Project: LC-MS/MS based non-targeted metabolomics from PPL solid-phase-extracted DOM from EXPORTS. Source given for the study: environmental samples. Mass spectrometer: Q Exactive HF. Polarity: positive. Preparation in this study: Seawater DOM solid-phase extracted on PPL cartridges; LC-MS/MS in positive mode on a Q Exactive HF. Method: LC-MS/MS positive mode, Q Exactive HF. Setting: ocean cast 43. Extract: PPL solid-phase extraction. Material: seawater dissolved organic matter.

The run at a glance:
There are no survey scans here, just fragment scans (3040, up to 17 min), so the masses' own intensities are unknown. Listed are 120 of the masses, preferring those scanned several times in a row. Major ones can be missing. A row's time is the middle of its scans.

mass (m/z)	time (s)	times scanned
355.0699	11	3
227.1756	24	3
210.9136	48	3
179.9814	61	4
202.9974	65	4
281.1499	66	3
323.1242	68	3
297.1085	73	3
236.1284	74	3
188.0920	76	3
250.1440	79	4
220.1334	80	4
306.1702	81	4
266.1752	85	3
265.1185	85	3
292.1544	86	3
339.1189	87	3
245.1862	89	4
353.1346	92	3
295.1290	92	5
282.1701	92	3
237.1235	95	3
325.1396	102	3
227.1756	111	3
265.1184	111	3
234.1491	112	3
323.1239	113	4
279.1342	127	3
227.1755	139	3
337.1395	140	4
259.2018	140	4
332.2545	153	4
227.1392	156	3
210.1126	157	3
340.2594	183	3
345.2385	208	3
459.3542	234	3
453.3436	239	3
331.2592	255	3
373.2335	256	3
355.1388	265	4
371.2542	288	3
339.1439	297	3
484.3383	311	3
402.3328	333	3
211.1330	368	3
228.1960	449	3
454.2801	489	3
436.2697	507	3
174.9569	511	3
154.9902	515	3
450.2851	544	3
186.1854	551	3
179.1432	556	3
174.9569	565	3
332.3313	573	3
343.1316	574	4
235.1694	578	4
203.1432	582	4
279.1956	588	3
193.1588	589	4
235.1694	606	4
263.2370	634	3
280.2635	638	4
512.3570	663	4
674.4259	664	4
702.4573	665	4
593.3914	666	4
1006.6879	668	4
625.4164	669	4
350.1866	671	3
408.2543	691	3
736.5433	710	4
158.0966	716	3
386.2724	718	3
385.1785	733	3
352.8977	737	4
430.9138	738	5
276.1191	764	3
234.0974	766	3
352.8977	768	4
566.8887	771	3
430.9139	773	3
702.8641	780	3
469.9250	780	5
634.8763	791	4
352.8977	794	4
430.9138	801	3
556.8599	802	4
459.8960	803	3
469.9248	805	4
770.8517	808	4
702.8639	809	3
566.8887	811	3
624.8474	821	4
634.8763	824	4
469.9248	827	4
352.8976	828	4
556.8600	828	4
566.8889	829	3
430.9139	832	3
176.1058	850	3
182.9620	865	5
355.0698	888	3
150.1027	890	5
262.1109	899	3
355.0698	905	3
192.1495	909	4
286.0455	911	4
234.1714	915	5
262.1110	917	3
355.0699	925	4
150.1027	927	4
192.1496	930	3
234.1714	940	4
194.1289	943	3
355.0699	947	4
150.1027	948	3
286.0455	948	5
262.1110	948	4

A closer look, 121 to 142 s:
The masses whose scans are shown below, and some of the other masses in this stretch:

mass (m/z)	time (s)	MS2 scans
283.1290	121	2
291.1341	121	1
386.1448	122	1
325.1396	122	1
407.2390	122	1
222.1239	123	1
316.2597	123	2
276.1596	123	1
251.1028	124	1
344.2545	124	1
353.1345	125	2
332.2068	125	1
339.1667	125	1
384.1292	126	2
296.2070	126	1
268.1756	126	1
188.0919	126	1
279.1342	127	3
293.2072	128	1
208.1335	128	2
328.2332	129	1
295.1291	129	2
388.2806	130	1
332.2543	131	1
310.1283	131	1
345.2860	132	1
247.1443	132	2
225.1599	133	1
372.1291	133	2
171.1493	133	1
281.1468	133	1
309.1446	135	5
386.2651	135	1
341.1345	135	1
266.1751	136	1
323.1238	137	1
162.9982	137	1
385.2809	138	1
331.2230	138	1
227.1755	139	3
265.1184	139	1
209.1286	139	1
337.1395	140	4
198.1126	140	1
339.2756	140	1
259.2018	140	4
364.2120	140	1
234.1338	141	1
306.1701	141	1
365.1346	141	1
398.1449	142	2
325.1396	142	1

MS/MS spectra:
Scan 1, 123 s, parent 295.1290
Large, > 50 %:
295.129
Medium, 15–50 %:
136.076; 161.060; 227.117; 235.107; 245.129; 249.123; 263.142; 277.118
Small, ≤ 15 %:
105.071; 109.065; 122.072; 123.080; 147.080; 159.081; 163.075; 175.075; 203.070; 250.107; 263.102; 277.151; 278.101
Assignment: The ion is C14H19N2O5+. This scan alone may not settle the call.

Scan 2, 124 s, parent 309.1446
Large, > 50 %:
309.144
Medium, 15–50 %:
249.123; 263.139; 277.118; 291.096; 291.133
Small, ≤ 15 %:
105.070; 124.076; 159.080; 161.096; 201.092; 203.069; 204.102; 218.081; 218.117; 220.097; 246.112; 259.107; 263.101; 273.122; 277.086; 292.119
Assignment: The ion is C15H21N2O5+. This scan alone may not settle the call.

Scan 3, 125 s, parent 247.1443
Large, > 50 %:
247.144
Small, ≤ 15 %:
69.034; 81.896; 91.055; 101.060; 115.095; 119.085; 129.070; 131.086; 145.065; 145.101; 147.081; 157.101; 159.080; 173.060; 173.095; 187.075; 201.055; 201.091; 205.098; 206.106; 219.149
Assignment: Best ion formula, uncertain: C14H19N2O2+. Possibly formed in the source. Confidence 0.74.
Peaks:
  69.034 = C4H5O+
  91.055 = C7H7+
  101.060 = C5H9O2+
  129.070 = C10H9+
  131.086 = C10H11+
  145.065 = C10H9O+
  145.101 = C11H13+
  147.081 = C10H11O+
  157.101 = C12H13+ (loss of C2H6N2O2)
  159.080 = C11H11O+ (loss of C3H8N2O)
  173.060 = C11H9O2+ (loss of C3H10N2)
  205.098 = C11H13N2O2+ (loss of C3H6)
  206.106 = C11H14N2O2+•
  247.144 = C14H19N2O2+ precursor

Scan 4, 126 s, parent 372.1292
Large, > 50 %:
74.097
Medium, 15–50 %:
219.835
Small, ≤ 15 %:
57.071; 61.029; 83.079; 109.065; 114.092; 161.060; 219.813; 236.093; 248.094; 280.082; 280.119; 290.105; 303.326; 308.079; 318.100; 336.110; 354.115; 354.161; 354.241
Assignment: Best ion formula, uncertain: C16H22NO9+. This scan alone may not settle the call. Confidence 0.88.
Peaks:
  57.071 = C4H9+
  61.029 = C2H5O2+
  74.097 = C4H12N+
  109.065 = C7H9O+
  114.092 = C6H12NO+
  161.060 = C10H9O2+
  236.093 = C12H14NO4+
  280.082 = C13H14NO6+ (loss of C3H8O3)
  280.119 = C14H18NO5+ (loss of C2H4O4)
  336.110 = C16H18NO7+ (loss of 2 H2O)

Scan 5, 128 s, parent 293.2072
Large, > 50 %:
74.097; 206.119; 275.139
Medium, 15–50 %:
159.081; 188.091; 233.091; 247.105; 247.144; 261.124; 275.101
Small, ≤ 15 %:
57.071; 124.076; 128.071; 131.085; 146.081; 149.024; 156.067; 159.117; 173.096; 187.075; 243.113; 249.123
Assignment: By mass alone: 74.097 C4H12N+.

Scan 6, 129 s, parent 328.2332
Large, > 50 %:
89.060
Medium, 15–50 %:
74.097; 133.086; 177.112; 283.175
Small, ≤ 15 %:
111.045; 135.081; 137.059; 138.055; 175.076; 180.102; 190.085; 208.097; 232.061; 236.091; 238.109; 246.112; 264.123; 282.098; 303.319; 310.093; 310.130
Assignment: Ion C14H34NO7+, likely [M+NH4]+ of C14H30O7; structure open. Confidence 0.90. Class: Organooxygen compounds.
Peaks:
  89.060 = C4H9O2+
  133.086 = C6H13O3+
  177.112 = C8H17O4+
Possible structures for C14H30O7 [M+NH4]+ (probability):
  CCOCCOCCOCCOCCOCCOCCO, p=0.48
  CCC(O)COCCOCCOCCOCCOCCO, p=0.03
  none of these, p=0.49

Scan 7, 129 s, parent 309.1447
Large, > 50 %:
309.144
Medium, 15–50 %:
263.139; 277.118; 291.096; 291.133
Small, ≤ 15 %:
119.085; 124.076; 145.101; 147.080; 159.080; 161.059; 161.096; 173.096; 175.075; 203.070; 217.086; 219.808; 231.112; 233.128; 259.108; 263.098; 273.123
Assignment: The ion is C15H21N2O5+. This scan alone may not settle the call.

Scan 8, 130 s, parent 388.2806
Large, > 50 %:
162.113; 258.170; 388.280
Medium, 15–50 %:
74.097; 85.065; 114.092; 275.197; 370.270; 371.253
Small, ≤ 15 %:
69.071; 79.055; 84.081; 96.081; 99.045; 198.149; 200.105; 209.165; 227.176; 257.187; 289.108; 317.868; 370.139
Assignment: Mass differences fit H2O to 370.270. By mass alone: 114.092 C6H12NO+, 96.081 C6H10N+, 85.065 C5H9O+, 84.081 C5H10N+, 79.055 C6H7+, 74.097 C4H12N+, 69.071 C5H9+.

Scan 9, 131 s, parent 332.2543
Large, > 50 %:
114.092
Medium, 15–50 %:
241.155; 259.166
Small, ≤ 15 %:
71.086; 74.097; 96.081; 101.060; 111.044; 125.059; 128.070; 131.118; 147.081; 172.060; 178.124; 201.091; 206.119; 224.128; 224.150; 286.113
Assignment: Best ion formula, uncertain: C16H34N3O4+. Confidence 0.57.
Peaks:
  74.097 = C4H12N+
  96.081 = C6H10N+
  114.092 = C6H12NO+
  259.166 = C12H23N2O4+ (loss of C4H11N)

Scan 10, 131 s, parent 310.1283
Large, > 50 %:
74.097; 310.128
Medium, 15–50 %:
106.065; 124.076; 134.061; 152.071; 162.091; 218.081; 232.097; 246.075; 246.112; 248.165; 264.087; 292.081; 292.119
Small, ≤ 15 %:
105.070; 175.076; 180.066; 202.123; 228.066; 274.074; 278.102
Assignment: Best ion formula, uncertain: C15H20NO6+. Confidence 0.81.
Peaks:
  74.097 = C4H12N+
  105.070 = C8H9+
  106.065 = C7H8N+
  124.076 = C7H10NO+
  134.061 = C8H8NO+
  152.071 = C8H10NO2+
  175.076 = C11H11O2+
  180.066 = C9H10NO3+
  202.123 = C13H16NO+
  228.066 = C13H10NO3+
  232.097 = C13H14NO3+ (loss of C2H6O3)
  264.087 = C13H14NO5+ (loss of C2H6O)
  292.119 = C15H18NO5+ (loss of H2O)
  310.128 = C15H20NO6+ precursor

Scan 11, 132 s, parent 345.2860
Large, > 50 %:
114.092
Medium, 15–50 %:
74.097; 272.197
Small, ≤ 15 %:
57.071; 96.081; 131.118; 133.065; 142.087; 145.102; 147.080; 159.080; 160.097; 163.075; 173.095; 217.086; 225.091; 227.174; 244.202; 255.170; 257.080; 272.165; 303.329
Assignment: Ranked ion formulas (unconfirmed): C17H37N4O3+, score 0.22. By mass alone: 142.087 C7H12NO2+, 131.118 C6H15N2O+, 114.092 C6H12NO+, 74.097 C4H12N+.

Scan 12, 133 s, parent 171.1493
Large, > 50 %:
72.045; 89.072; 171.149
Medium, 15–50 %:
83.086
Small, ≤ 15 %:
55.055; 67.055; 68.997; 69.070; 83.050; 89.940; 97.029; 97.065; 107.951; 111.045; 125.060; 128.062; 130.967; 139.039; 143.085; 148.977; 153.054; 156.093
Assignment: Ion C9H19N2O+, likely [M+H]+ of C9H18N2O; structure open. Confidence 0.88.
Peaks:
  55.055 = C4H7+
  72.045 = C3H6NO+ (loss of C6H13N)
  83.086 = C6H11+ (loss of C3H8N2O)
  89.072 = C3H9N2O+ (loss of C6H10)
  171.149 = C9H19N2O+ precursor
Possible structures for C9H18N2O [M+H]+ (probability):
  3-Cyclohexyl-1,1-dimethylurea, CN(C)C(=O)NC1CCCCC1, p=0.14
  none of these, p=0.86

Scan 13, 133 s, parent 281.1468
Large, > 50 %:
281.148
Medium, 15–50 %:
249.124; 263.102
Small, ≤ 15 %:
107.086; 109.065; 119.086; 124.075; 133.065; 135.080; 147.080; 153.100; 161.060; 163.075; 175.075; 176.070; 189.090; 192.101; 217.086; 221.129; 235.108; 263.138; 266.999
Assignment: Ion C12H22N2NaO4+, likely [M+Na]+ of C12H22N2O4; structure open. This scan alone may not settle the call. Confidence 0.72.
Peaks:
  107.086 = C8H11+
  109.065 = C7H9O+
  119.086 = C9H11+
  124.075 = C7H10NO+
  133.065 = C9H9O+
  135.080 = C9H11O+
  153.100 = C6H14N2NaO+
  161.060 = C10H9O2+
  175.075 = C11H11O2+
  176.070 = C10H10NO2+
  189.090 = C10H14NaO2+ (loss of C2H8N2O2)
  221.129 = C12H17N2O2+
  263.138 = C12H20N2NaO3+ (loss of H2O)
  281.148 = C12H22N2NaO4+ precursor

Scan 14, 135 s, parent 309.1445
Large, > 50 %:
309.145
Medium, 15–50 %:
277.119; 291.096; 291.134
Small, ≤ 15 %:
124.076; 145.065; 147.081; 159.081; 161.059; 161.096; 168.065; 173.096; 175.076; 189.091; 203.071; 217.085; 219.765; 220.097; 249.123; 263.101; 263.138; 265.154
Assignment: Best ion formula, uncertain: C15H21N2O5+. Confidence 0.82.
Peaks:
  124.076 = C7H10NO+
  145.065 = C10H9O+
  147.081 = C10H11O+
  159.081 = C11H11O+
  161.096 = C11H13O+
  168.065 = C8H10NO3+
  173.096 = C12H13O+
  175.076 = C11H11O2+
  203.071 = C12H11O3+
  220.097 = C12H14NO3+ (loss of C3H7NO2)
  277.119 = C14H17N2O4+ (loss of CH4O)
  309.145 = C15H21N2O5+ precursor

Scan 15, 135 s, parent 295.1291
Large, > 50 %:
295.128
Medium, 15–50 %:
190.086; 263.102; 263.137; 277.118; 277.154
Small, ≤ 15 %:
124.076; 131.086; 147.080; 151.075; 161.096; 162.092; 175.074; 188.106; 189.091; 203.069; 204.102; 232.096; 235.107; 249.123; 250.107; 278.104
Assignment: Mass differences fit NH3 to 278.104. By mass alone: 162.092 C10H12NO+, 124.076 C7H10NO+.

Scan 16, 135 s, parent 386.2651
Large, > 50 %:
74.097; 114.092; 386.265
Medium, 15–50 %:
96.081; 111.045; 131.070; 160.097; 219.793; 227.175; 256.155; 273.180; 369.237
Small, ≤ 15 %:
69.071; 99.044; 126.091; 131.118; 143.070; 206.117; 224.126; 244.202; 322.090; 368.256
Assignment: Ion C19H36N3O5+, likely [M+H]+ of C19H35N3O5; structure open. Confidence 0.73.
Peaks:
  69.071 = C5H9+
  74.097 = C4H12N+
  96.081 = C6H10N+
  99.044 = C5H7O2+
  111.045 = C6H7O2+
  114.092 = C6H12NO+
  126.091 = C7H12NO+
  131.070 = C6H11O3+
  131.118 = C6H15N2O+
  143.070 = C7H11O3+
  160.097 = C7H14NO3+
  206.117 = C12H16NO2+
  244.202 = C12H26N3O2+
  256.155 = C13H22NO4+
  368.256 = C19H34N3O4+ (loss of H2O)
  386.265 = C19H36N3O5+ precursor

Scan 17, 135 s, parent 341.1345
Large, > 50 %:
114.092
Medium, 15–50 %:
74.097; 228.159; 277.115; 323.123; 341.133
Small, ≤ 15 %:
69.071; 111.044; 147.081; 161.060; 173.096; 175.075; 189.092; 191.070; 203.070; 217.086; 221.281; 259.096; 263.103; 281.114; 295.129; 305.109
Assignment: Best ion formula, uncertain: C15H21N2O7+. Confidence 0.51.
Peaks:
  69.071 = C5H9+
  74.097 = C4H12N+
  111.044 = C6H7O2+
  114.092 = C6H12NO+
  147.081 = C10H11O+
  161.060 = C10H9O2+
  173.096 = C12H13O+
  175.075 = C11H11O2+
  189.092 = C12H13O2+
  191.070 = C11H11O3+
  217.086 = C13H13O3+
  263.103 = C13H15N2O4+ (loss of C2H6O3)
  281.114 = C13H17N2O5+ (loss of C2H4O2)
  341.133 = C15H21N2O7+ precursor

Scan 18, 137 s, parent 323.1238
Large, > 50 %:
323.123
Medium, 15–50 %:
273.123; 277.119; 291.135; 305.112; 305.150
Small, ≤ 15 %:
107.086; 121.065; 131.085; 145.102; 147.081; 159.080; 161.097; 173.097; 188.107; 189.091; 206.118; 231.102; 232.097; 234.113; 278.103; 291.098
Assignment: Mass differences fit CH4O to 291.098, CH3NO to 278.103, CH2O2 to 277.119. By mass alone: 147.081 C10H11O+, 145.102 C11H13+, 107.086 C8H11+.

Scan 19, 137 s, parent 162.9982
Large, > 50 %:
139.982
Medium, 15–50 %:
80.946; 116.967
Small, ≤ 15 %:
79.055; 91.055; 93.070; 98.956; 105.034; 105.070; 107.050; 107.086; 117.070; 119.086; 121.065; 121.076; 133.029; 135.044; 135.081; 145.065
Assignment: Likely inorganic or metal-containing ion. This scan alone may not settle the call. Confidence 0.78.

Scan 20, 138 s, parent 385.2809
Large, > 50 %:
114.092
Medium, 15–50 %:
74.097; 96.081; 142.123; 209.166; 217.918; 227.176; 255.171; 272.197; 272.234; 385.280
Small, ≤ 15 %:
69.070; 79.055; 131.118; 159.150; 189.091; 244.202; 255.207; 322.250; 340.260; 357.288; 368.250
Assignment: Ion C19H37N4O4+, likely [M+H]+ of C19H36N4O4; structure open. Confidence 0.84. Class: Carboxylic acids and derivatives.
Peaks:
  69.070 = C5H9+
  74.097 = C4H12N+
  79.055 = C6H7+
  96.081 = C6H10N+
  114.092 = C6H12NO+
  131.118 = C6H15N2O+
  142.123 = C8H16NO+
  159.150 = C8H19N2O+
  209.166 = C12H21N2O+
  227.176 = C12H23N2O2+
  244.202 = C12H26N3O2+
  255.171 = C13H23N2O3+
  255.207 = C14H27N2O2+
  272.197 = C13H26N3O3+
  272.234 = C14H30N3O2+
  322.250 = C18H32N3O2+ (loss of CH5NO2)
  340.260 = C18H34N3O3+ (loss of CH3NO)
  357.288 = C18H37N4O3+ (loss of CO)
  385.280 = C19H37N4O4+ precursor

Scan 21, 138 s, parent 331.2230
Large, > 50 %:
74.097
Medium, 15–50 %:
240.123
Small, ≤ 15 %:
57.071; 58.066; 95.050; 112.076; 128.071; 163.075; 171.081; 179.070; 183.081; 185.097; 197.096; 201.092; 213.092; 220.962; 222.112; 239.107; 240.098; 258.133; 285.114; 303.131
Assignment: Ranked ion formulas (unconfirmed): C16H31N2O5+, score 0.36. By mass alone: 112.076 C6H10NO+, 74.097 C4H12N+, 57.071 C4H9+.

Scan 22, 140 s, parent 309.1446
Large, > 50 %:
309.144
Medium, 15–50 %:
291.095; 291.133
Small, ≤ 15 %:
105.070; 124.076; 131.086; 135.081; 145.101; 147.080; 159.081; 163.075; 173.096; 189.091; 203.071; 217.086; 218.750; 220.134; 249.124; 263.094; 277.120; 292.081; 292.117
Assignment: The ion is C15H21N2O5+. This scan alone may not settle the call. Confidence 0.96.
Peaks:
  105.070 = C8H9+
  124.076 = C7H10NO+
  131.086 = C10H11+
  135.081 = C9H11O+
  145.101 = C11H13+
  147.080 = C10H11O+
  159.081 = C11H11O+
  163.075 = C10H11O2+
  173.096 = C12H13O+
  189.091 = C12H13O2+
  203.071 = C12H11O3+
  217.086 = C13H13O3+ (loss of C2H8N2O2)
  220.134 = C13H18NO2+ (loss of C2H3NO3)
  249.124 = C13H17N2O3+ (loss of C2H4O2)
  277.120 = C14H17N2O4+ (loss of CH4O)
  309.144 = C15H21N2O5+ precursor

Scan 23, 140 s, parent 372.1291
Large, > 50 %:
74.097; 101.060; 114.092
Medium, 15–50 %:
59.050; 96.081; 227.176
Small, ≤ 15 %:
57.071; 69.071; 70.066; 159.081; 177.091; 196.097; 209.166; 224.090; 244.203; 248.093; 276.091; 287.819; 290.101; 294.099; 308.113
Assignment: Best ion formula, uncertain: C16H22NO9+. This scan alone may not settle the call. Confidence 0.87.
Peaks:
  57.071 = C4H9+
  59.050 = C3H7O+
  69.071 = C5H9+
  70.066 = C4H8N+
  74.097 = C4H12N+
  96.081 = C6H10N+
  101.060 = C5H9O2+
  114.092 = C6H12NO+
  159.081 = C11H11O+
  177.091 = C11H13O2+
  196.097 = C10H14NO3+
  248.093 = C13H14NO4+
  294.099 = C14H16NO6+ (loss of C2H6O3)
  308.113 = C15H18NO6+ (loss of CH2O2 + H2O)
Possible structures for C16H21NO9 [M+H]+ (probability):
  O=C(O)c1cc(NCCC2OC(CO)C(O)C(O)C2O)cc(C(=O)O)c1, p=0.12
  none of these, p=0.88

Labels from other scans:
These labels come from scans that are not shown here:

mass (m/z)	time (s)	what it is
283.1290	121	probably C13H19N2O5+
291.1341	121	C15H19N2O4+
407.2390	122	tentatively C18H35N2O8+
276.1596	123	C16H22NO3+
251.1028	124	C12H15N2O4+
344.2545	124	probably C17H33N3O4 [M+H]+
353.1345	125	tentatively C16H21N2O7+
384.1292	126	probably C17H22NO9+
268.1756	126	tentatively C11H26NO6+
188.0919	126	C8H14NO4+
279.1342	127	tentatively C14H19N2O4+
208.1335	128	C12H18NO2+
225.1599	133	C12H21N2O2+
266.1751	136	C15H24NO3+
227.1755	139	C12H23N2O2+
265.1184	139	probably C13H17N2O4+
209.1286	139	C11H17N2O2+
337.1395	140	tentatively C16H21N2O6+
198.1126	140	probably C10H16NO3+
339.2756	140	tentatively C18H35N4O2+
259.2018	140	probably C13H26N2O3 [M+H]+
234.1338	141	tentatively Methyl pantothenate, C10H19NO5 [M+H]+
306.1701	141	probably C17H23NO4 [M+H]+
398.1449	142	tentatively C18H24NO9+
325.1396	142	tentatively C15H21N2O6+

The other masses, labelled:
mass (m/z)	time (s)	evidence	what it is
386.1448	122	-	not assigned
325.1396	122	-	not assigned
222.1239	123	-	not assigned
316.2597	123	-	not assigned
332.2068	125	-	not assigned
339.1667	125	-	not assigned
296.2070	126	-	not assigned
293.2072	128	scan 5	not assigned
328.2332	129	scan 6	probably C14H30O7 [M+NH4]+, in a PEG-type series, so probably a contaminant
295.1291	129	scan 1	probably C14H19N2O5+
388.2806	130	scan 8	not assigned
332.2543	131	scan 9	tentatively C16H34N3O4+
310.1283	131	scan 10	tentatively C15H20NO6+
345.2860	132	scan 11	not assigned
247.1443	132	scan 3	tentatively C14H19N2O2+
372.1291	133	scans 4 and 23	tentatively C16H22NO9+
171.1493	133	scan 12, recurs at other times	probably C9H18N2O [M+H]+ (perhaps background, or a peak's tail)
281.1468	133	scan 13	probably C12H22N2O4 [M+Na]+
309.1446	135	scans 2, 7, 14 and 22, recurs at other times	probably C15H21N2O5+ (perhaps background, or a peak's tail)
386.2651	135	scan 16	probably C19H35N3O5 [M+H]+
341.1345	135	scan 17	tentatively C15H21N2O7+
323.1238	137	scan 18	not assigned
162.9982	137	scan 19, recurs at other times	probably an inorganic or metal-containing ion (perhaps background, or a peak's tail)
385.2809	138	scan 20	probably C19H36N4O4 [M+H]+
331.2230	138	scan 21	not assigned
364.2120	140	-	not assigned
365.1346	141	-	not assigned